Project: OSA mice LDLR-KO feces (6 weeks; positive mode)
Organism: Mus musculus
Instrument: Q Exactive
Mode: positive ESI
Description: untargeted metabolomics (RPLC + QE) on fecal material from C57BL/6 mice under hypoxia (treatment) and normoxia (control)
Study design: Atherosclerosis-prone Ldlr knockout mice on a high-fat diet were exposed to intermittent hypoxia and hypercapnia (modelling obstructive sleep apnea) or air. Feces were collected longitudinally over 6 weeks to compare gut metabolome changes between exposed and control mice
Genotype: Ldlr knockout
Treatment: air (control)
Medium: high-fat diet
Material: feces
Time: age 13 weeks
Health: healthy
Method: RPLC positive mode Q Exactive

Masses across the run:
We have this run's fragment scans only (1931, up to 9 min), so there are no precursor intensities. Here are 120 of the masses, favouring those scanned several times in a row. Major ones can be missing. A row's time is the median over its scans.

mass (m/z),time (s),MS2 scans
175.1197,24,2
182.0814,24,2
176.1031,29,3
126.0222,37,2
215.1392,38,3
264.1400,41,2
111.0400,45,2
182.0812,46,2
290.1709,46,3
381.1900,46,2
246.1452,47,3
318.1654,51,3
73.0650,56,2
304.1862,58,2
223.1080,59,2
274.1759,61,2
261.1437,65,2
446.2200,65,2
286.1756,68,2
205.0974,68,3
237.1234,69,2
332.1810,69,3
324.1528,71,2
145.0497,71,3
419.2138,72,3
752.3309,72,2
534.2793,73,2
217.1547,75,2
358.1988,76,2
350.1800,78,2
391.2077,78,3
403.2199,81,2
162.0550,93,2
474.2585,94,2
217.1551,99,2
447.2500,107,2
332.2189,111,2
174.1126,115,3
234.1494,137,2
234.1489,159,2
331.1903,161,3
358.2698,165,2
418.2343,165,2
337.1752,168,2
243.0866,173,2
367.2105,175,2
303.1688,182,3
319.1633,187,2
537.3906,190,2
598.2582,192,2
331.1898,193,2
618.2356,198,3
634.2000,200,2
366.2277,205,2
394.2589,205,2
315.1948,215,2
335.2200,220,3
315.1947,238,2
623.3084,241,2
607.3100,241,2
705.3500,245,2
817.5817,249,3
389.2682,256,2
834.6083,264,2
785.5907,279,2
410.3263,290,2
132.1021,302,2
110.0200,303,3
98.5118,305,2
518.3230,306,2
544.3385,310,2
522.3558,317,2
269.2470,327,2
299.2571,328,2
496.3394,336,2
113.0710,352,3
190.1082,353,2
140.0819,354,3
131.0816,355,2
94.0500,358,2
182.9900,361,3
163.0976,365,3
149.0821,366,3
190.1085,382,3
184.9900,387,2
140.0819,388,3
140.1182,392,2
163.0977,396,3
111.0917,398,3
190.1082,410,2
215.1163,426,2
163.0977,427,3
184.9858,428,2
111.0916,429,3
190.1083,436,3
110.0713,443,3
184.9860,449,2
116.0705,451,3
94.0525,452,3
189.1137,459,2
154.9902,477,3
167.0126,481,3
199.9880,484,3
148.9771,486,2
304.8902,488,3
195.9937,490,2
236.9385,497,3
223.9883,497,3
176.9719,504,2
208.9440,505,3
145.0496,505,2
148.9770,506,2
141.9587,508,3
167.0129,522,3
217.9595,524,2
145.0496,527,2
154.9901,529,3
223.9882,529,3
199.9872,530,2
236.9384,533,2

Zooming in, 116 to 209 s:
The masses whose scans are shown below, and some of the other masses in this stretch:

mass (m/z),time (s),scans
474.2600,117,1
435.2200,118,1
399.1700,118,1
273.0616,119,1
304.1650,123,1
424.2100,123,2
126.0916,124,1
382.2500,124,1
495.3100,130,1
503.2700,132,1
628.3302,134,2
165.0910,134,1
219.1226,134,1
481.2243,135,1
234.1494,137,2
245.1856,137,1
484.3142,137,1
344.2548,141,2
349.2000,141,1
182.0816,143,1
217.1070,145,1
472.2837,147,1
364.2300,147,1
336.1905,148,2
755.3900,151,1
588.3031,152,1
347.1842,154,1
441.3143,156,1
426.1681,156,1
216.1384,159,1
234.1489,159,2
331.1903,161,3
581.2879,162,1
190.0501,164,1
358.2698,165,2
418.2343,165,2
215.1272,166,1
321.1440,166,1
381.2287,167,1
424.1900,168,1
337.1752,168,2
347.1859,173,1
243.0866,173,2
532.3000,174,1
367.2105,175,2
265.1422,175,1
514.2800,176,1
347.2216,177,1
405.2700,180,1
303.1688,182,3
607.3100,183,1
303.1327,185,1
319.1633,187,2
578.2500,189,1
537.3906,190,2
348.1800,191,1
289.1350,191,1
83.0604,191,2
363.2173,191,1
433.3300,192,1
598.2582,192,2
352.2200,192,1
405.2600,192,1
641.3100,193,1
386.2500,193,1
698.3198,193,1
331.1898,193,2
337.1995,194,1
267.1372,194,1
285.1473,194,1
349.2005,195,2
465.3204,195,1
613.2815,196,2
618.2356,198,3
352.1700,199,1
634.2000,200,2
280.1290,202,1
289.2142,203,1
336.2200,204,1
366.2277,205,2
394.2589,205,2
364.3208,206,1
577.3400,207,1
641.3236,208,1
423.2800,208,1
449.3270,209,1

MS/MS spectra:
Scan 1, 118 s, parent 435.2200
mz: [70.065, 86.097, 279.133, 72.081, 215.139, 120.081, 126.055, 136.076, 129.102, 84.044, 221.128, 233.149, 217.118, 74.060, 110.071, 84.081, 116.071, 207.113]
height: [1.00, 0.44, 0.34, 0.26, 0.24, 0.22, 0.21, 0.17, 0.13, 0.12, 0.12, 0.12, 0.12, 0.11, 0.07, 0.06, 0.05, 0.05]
By mass alone: 120.081 C8H10N+, 116.071 C5H10NO2+, 86.097 C5H12N+, 84.081 C5H10N+, 84.044 C4H6NO+, 74.060 C3H8NO+, 72.081 C4H10N+, 70.065 C4H8N+. No confident formula. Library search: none.

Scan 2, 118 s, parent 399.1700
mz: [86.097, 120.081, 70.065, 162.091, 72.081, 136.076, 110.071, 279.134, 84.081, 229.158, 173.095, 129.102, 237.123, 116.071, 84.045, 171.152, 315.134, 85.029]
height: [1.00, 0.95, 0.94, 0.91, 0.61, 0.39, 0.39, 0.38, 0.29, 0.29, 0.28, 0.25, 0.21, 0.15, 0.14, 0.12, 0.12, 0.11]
By mass alone: 120.081 C8H10N+, 116.071 C5H10NO2+, 86.097 C5H12N+, 85.029 C4H5O2+, 84.081 C5H10N+, 84.045 C4H6NO+, 72.081 C4H10N+, 70.065 C4H8N+. Ranked ion formulas (unconfirmed): C22H24FN2O4+, score 0.13. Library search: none.

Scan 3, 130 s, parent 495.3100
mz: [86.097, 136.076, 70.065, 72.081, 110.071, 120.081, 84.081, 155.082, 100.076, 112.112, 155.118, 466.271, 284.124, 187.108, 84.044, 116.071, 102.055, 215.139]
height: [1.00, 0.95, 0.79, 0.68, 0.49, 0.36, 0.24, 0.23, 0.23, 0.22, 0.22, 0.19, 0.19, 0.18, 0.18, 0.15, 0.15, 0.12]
By mass alone: 120.081 C8H10N+, 116.071 C5H10NO2+, 112.112 C7H14N+, 102.055 C4H8NO2+, 86.097 C5H12N+, 84.081 C5H10N+, 84.044 C4H6NO+, 72.081 C4H10N+, 70.065 C4H8N+. No confident formula. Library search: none.

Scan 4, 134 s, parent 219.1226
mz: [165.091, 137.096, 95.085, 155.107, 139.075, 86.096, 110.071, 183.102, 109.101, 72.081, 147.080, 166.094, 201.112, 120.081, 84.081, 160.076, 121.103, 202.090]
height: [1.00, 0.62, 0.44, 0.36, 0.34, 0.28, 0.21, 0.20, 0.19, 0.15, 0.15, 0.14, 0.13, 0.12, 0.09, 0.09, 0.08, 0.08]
Mass differences fit H2O to 201.112, 2 H2O to 183.102, 3 H2O to 165.091, CH2O2 + H2O to 155.107. By mass alone: 120.081 C8H10N+, 109.101 C8H13+, 95.085 C7H11+, 86.096 C5H12N+, 84.081 C5H10N+, 72.081 C4H10N+. No confident formula. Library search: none.

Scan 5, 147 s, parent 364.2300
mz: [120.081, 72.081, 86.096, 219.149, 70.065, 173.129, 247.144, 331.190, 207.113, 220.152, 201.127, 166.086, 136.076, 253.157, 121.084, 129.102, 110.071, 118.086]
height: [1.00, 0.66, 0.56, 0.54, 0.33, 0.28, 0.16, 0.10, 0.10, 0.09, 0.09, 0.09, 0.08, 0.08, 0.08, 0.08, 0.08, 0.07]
By mass alone: 120.081 C8H10N+, 118.086 C5H12NO2+, 86.096 C5H12N+, 72.081 C4H10N+, 70.065 C4H8N+. No confident formula. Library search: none.

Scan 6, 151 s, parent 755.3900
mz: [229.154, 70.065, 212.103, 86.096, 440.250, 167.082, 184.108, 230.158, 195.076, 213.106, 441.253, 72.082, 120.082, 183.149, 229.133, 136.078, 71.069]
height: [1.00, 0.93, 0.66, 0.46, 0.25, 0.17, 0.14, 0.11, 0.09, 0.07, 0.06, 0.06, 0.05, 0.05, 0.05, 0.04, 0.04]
Ion C33H55N8O12+, likely [M+H]+ of C33H54N8O12; structure open.
Peak assignments: m/z 70.065 C4H8N+; m/z 72.082 C4H10N+; m/z 86.096 C5H12N+; m/z 167.082 C8H11N2O2+; m/z 183.149 C10H19N2O+; m/z 184.108 C8H14N3O2+; m/z 195.076 C9H11N2O3+; m/z 212.103 C9H14N3O3+; m/z 229.133 C14H17N2O+; m/z 229.154 C11H21N2O3+

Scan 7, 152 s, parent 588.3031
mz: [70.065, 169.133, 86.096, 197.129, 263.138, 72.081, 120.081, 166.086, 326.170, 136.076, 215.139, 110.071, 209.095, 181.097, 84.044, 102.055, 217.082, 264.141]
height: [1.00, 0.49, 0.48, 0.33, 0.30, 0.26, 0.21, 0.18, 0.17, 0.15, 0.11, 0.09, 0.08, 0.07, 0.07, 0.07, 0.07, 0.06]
By mass alone: 120.081 C8H10N+, 102.055 C4H8NO2+, 86.096 C5H12N+, 84.044 C4H6NO+, 72.081 C4H10N+, 70.065 C4H8N+. No confident formula. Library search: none.

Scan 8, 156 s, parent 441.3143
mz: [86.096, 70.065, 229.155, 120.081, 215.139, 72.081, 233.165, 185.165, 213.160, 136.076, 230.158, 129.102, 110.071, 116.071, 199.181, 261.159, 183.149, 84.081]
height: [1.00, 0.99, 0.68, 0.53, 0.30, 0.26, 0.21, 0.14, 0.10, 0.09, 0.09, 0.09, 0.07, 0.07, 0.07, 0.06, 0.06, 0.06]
By mass alone: 120.081 C8H10N+, 116.071 C5H10NO2+, 86.096 C5H12N+, 84.081 C5H10N+, 72.081 C4H10N+, 70.065 C4H8N+. Ranked ion formulas (unconfirmed): C24H45N2O3S+, score 0.35. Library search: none.

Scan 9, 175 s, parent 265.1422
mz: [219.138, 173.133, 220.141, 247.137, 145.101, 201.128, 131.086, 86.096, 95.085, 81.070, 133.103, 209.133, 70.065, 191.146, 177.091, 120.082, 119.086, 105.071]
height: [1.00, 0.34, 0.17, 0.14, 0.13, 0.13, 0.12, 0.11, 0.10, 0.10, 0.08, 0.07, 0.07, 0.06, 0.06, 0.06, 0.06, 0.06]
Mass differences fit CH2O2 to 219.138, CH2O2 + H2O to 201.128. By mass alone: 173.133 C13H17+, 145.101 C11H13+, 131.086 C10H11+, 119.086 C9H11+, 95.085 C7H11+, 86.096 C5H12N+, 81.070 C6H9+, 70.065 C4H8N+. No confident formula. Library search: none.

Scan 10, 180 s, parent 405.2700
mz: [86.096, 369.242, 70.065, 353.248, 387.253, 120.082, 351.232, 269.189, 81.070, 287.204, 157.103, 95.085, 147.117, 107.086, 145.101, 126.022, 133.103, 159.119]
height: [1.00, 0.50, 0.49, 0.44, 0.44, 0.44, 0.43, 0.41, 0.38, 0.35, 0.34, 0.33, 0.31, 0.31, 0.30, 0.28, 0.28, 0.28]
By mass alone: 147.117 C11H15+, 145.101 C11H13+, 107.086 C8H11+, 95.085 C7H11+, 86.096 C5H12N+, 81.070 C6H9+, 70.065 C4H8N+. No confident formula. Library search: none.

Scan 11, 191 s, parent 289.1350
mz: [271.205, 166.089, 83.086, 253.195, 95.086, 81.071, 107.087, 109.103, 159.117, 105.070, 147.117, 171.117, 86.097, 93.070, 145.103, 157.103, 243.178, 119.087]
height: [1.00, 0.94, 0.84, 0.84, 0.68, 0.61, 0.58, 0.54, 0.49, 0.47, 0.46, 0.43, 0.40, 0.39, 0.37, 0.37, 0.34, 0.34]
By mass alone: 171.117 C13H15+, 159.117 C12H15+, 147.117 C11H15+, 107.087 C8H11+, 105.070 C8H9+, 95.086 C7H11+, 93.070 C7H9+, 86.097 C5H12N+, 83.086 C6H11+, 81.071 C6H9+. No confident formula. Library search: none.

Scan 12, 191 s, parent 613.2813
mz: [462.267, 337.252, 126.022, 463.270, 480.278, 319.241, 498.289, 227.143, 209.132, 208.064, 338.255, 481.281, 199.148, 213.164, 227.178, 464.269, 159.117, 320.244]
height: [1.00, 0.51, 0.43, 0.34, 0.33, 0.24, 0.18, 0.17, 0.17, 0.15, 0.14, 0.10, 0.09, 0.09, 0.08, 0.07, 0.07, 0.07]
Tentatively 3-Sulfocholyltaurine, CC(CCC(=O)NCCS(=O)(=O)O)C1CCC2C3C(O)CC4CC(OS(=O)(=O)O)CCC4(C)C3CC(O)C12C or a related isomer (C26H45NO10S2, [M+NH4]+). Class: Steroids and steroid derivatives.
Chance of each structure for C26H45NO10S2 [M+NH4]+: 3-Sulfocholyltaurine, CC(CCC(=O)NCCS(=O)(=O)O)C1CCC2C3C(O)CC4CC(OS(=O)(=O)O)CCC4(C)C3CC(O)C12C, p=0.28; CC(CCC(=O)NCCS(=O)(=O)O)C1CCC2C3C(OS(=O)(=O)O)CC4CC(O)CCC4(C)C3CC(O)C12C, p=0.14; CC(CCC(=O)NCCS(=O)(=O)O)C1CCC2C3C(O)CC4CC(O)CCC4(C)C3CC(OS(=O)(=O)O)C12C (in silico), p=0.03; other, p=0.55
Peak assignments: m/z 126.022 C2H8NO3S+; m/z 159.117 C12H15+; m/z 199.148 C15H19+; m/z 208.064 C7H14NO4S+; m/z 213.164 C16H21+; m/z 227.143 C16H19O+; m/z 227.178 C17H23+; m/z 498.289 C23H48NO6S2+ (C3HNO4 lost)

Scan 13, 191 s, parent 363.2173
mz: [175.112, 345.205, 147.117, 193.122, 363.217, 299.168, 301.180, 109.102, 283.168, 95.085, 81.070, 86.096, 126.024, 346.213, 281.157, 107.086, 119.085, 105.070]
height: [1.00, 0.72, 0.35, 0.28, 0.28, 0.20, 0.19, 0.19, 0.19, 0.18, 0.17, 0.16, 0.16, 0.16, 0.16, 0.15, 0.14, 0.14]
Mass differences fit H2O to 345.205. Ranked ion formulas (unconfirmed): C22H27N4O+, score 0.61. The first would be C22H26N4O as [M+H]+. Assuming C22H27N4O+: fragments: 345.205 C22H25N4+, 175.112 C12H15O+, 147.117 C11H15+, 119.085 C9H11+, 109.102 C8H13+, 107.086 C8H11+, 105.070 C8H9+, 95.085 C7H11+, 86.096 C5H12N+, 81.070 C6H9+. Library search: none.

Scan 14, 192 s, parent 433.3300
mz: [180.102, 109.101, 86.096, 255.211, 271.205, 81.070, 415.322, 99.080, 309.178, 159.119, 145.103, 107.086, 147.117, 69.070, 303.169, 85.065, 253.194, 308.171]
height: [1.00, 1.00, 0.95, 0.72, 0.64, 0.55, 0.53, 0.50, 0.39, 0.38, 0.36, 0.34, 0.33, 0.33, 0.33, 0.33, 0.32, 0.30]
Mass differences fit H2O to 415.322. By mass alone: 147.117 C11H15+, 109.101 C8H13+, 107.086 C8H11+, 86.096 C5H12N+, 81.070 C6H9+, 69.070 C5H9+. No confident formula. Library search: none.

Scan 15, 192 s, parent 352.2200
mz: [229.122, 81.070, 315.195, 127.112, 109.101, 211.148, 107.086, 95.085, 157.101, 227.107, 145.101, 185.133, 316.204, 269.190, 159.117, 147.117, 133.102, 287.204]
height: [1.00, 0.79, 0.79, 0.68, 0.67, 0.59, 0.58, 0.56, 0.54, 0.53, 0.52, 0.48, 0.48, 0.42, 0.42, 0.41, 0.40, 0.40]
Probably not a sample metabolite as such: calcium adduct ion, CaC15H38NO3S+.

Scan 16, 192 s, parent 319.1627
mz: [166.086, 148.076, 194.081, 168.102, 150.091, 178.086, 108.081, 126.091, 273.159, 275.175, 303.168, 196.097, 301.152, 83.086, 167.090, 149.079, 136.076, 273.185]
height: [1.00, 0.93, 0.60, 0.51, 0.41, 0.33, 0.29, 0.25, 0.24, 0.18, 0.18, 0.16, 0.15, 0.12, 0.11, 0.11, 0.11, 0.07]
Ion C17H23N2O4+, likely [M+H]+ of C17H22N2O4; structure open.
Peak assignments: m/z 83.086 C6H11+; m/z 108.081 C7H10N+; m/z 126.091 C7H12NO+ (C10H11NO3 lost); m/z 136.076 C8H10NO+ (C9H13NO3 lost); m/z 148.076 C9H10NO+ (C8H13NO3 lost); m/z 150.091 C9H12NO+ (C8H11NO3 lost); m/z 166.086 C9H12NO2+ (C8H11NO2 lost); m/z 168.102 C9H14NO2+ (C8H9NO2 lost); m/z 178.086 C10H12NO2+ (C7H11NO2 lost); m/z 194.081 C10H12NO3+ (C7H11NO lost); m/z 196.097 C10H14NO3+ (C7H9NO lost); m/z 273.159 C16H21N2O2+ (CH2O2 lost); m/z 275.175 C16H23N2O2+ (CO2 lost); m/z 301.152 C17H21N2O3+ (H2O lost)

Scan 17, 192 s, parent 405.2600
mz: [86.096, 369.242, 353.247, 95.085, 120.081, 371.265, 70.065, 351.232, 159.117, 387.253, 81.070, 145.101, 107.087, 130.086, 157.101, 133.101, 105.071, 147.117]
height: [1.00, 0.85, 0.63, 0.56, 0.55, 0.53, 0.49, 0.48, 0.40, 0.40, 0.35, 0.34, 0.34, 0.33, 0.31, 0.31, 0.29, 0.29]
By mass alone: 159.117 C12H15+, 157.101 C12H13+, 147.117 C11H15+, 145.101 C11H13+, 133.101 C10H13+, 120.081 C8H10N+, 107.087 C8H11+, 105.071 C8H9+, 95.085 C7H11+, 86.096 C5H12N+, 81.070 C6H9+, 70.065 C4H8N+. No confident formula. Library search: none.

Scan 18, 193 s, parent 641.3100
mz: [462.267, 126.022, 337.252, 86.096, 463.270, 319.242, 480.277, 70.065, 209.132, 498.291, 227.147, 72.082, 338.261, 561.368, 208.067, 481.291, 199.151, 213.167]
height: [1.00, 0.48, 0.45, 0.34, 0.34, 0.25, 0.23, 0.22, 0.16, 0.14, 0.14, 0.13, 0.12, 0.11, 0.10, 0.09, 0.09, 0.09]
By mass alone: 86.096 C5H12N+, 72.082 C4H10N+, 70.065 C4H8N+. No confident formula. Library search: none.

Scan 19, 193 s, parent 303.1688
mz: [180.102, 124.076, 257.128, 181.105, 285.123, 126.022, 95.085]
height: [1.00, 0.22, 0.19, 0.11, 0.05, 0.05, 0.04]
Best ion formula, uncertain: C17H23N2O3+. This scan alone may not settle the call.
Peak assignments: m/z 95.085 C7H11+; m/z 124.076 C7H10NO+ (C10H13NO2 lost); m/z 180.102 C10H14NO2+ (C7H9NO lost); m/z 257.128 C15H17N2O2+ (C2H6O lost)

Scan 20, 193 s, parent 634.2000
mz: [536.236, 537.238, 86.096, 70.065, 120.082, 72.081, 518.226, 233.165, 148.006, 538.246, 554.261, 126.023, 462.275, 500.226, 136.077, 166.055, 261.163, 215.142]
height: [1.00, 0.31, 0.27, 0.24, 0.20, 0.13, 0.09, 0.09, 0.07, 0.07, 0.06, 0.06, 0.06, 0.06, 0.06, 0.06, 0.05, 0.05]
By mass alone: 86.096 C5H12N+, 72.081 C4H10N+, 70.065 C4H8N+. No confident formula. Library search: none.

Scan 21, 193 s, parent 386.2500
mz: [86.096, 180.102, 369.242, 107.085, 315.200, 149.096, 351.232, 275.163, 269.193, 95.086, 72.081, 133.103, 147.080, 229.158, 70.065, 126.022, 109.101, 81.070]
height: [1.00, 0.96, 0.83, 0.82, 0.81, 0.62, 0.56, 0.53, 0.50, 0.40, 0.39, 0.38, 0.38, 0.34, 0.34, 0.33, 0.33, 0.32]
The ion is C20H36NO6+. This scan alone may not settle the call.

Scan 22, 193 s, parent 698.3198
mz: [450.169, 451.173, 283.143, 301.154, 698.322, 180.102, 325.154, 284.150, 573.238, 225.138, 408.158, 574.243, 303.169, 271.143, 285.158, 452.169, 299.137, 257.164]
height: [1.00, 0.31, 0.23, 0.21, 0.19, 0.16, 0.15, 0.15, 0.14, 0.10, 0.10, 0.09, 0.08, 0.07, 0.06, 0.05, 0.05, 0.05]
Ion C35H48N5O8S+, likely [M+H]+ of C35H47N5O8S; structure open. Class: Tetrapyrroles and derivatives.
Peak assignments: m/z 180.102 C10H14NO2+; m/z 257.164 C16H21N2O+; m/z 452.169 C25H26NO7+; m/z 698.322 C35H48N5O8S+ (precursor)

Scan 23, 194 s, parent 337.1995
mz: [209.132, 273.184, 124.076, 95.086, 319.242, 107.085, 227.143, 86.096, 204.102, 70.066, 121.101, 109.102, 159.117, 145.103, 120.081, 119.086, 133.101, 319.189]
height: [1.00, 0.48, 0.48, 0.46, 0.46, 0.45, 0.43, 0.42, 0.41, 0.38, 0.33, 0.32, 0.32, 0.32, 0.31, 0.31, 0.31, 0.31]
Mass differences fit H2O to 319.189, CH2O2 + H2O to 273.184. By mass alone: 159.117 C12H15+, 133.101 C10H13+, 121.101 C9H13+, 120.081 C8H10N+, 119.086 C9H11+, 109.102 C8H13+, 107.085 C8H11+, 95.086 C7H11+, 86.096 C5H12N+, 70.066 C4H8N+. Ranked ion formulas (unconfirmed): C20H25N4O+, score 0.26. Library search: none.

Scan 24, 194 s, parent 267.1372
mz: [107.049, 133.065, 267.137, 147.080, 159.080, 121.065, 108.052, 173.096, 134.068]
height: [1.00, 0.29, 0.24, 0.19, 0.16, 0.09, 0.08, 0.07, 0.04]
Ion C18H19O2+, likely [M+H]+ of C18H18O2; structure open.
Chance of each structure for C18H18O2 [M+H]+: 4b,5,6,10b,11,12-hexahydrochrysene-2,8-diol, Oc1ccc2c(c1)CCC1c3ccc(O)cc3CCC21, p=0.08; Oc1ccc2c(c1)CCC1(C2)Cc2ccc(O)cc2C1, p=0.05; Oc1ccc2c(c1)CC1(CC2)Cc2ccc(O)cc2C1, p=0.04; other, p=0.83
Peak assignments: m/z 107.049 C7H7O+ (C11H12O lost); m/z 121.065 C8H9O+ (C10H10O lost); m/z 133.065 C9H9O+ (C9H10O lost); m/z 147.080 C10H11O+ (C8H8O lost); m/z 159.080 C11H11O+ (C7H8O lost); m/z 173.096 C12H13O+ (C6H6O lost); m/z 267.137 C18H19O2+ (precursor)

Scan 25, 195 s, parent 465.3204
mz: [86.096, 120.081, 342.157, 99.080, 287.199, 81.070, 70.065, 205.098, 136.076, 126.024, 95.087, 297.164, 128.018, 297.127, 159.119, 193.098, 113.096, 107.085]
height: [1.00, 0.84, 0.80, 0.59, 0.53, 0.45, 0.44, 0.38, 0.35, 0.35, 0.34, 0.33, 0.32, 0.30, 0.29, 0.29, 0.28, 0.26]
By mass alone: 120.081 C8H10N+, 107.085 C8H11+, 95.087 C7H11+, 86.096 C5H12N+, 81.070 C6H9+, 70.065 C4H8N+. No confident formula. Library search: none.

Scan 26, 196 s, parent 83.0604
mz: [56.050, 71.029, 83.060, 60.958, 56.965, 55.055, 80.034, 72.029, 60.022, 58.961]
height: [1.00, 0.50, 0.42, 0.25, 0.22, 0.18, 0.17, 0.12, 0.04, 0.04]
The ion is C4H7N2+. This scan alone may not settle the call.

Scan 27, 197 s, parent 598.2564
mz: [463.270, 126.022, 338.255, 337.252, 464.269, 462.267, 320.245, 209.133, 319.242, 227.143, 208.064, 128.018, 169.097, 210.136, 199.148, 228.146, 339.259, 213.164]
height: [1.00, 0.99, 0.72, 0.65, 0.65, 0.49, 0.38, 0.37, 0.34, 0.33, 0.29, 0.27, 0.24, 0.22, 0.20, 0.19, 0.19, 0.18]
No confident formula. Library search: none.

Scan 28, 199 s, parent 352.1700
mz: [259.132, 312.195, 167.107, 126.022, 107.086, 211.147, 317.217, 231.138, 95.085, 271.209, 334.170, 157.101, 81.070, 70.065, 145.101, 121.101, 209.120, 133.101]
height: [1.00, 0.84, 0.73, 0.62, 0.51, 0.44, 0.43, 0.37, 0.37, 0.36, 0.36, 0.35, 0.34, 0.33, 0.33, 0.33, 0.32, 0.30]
By mass alone: 157.101 C12H13+, 145.101 C11H13+, 133.101 C10H13+, 121.101 C9H13+, 107.086 C8H11+, 95.085 C7H11+, 81.070 C6H9+, 70.065 C4H8N+. No confident formula. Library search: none.

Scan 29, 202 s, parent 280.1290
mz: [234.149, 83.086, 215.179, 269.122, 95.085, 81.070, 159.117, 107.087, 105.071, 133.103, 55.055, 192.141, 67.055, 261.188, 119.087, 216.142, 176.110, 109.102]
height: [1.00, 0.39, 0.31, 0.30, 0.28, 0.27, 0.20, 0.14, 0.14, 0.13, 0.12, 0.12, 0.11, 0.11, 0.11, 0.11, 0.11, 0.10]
By mass alone: 159.117 C12H15+, 109.102 C8H13+, 107.087 C8H11+, 105.071 C8H9+, 95.085 C7H11+, 83.086 C6H11+, 81.070 C6H9+, 67.055 C5H7+, 55.055 C4H7+. No confident formula. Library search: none.

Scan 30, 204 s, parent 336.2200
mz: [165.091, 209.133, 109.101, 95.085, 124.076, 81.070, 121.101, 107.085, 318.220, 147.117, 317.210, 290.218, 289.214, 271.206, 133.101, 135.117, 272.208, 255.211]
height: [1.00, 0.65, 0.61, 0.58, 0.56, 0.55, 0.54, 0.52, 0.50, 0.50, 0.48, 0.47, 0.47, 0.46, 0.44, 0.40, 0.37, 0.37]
By mass alone: 147.117 C11H15+, 135.117 C10H15+, 133.101 C10H13+, 121.101 C9H13+, 109.101 C8H13+, 107.085 C8H11+, 95.085 C7H11+, 81.070 C6H9+. No confident formula. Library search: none.

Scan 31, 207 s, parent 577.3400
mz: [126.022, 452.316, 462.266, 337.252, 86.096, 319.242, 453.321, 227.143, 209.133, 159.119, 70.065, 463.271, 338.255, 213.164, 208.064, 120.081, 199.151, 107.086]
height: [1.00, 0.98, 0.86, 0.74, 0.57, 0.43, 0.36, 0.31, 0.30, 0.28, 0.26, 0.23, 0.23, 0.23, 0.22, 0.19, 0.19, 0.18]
By mass alone: 120.081 C8H10N+, 107.086 C8H11+, 86.096 C5H12N+, 70.065 C4H8N+. No confident formula. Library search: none.

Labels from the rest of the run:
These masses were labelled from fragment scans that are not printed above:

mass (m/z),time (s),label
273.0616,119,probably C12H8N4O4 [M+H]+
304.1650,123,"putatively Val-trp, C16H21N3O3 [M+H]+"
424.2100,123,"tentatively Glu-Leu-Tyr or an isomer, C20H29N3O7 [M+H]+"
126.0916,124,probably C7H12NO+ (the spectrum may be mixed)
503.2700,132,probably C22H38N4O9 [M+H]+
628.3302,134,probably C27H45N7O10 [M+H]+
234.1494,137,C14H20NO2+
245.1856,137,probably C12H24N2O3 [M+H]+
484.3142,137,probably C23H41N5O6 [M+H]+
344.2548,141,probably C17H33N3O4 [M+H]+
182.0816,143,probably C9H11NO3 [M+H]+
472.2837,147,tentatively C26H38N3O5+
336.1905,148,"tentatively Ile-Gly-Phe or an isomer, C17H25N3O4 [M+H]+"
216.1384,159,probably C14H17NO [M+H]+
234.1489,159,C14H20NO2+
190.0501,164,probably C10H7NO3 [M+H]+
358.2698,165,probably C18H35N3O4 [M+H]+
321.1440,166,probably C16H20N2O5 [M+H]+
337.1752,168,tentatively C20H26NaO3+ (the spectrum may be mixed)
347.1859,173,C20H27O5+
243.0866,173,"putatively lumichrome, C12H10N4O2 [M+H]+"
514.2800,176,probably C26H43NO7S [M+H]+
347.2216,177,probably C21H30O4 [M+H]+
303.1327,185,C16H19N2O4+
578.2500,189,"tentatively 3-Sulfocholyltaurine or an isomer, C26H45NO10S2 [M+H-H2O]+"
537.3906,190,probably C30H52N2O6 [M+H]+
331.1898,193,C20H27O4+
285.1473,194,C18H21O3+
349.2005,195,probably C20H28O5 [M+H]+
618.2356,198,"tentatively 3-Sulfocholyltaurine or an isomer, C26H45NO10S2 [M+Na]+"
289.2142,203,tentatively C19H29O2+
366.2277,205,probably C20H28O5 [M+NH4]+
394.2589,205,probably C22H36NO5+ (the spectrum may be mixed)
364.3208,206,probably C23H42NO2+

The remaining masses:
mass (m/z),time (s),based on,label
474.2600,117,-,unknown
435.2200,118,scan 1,unknown
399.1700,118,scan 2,unknown
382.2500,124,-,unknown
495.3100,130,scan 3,unknown
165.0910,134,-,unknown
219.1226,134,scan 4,unknown
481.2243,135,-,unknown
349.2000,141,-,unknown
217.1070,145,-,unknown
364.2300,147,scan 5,unknown
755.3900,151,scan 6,probably C33H54N8O12 [M+H]+
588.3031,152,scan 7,unknown
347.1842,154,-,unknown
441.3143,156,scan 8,unknown
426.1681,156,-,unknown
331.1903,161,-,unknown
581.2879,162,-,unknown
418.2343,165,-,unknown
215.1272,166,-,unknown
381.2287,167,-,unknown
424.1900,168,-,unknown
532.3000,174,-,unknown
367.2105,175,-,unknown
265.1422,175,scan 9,unknown
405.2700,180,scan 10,unknown
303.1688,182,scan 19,tentatively C17H23N2O3+
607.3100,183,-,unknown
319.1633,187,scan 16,probably C17H22N2O4 [M+H]+
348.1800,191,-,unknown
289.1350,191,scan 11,unknown
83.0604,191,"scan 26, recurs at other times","probably C4H7N2+ (perhaps background, or a peak's tail)"
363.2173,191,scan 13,unknown
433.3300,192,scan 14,unknown
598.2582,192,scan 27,unknown
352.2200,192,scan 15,probably a calcium adduct ion
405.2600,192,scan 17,unknown
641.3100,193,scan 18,unknown
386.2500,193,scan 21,probably C20H36NO6+
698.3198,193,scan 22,probably C35H47N5O8S [M+H]+
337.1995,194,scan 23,unknown
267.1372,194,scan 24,probably C18H18O2 [M+H]+
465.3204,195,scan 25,unknown
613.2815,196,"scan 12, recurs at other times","tentatively 3-Sulfocholyltaurine or an isomer, C26H45NO10S2 [M+NH4]+ (perhaps background, or a peak's tail)"
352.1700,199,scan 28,unknown
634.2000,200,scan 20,unknown
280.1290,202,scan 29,unknown
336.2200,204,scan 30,unknown
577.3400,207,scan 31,unknown
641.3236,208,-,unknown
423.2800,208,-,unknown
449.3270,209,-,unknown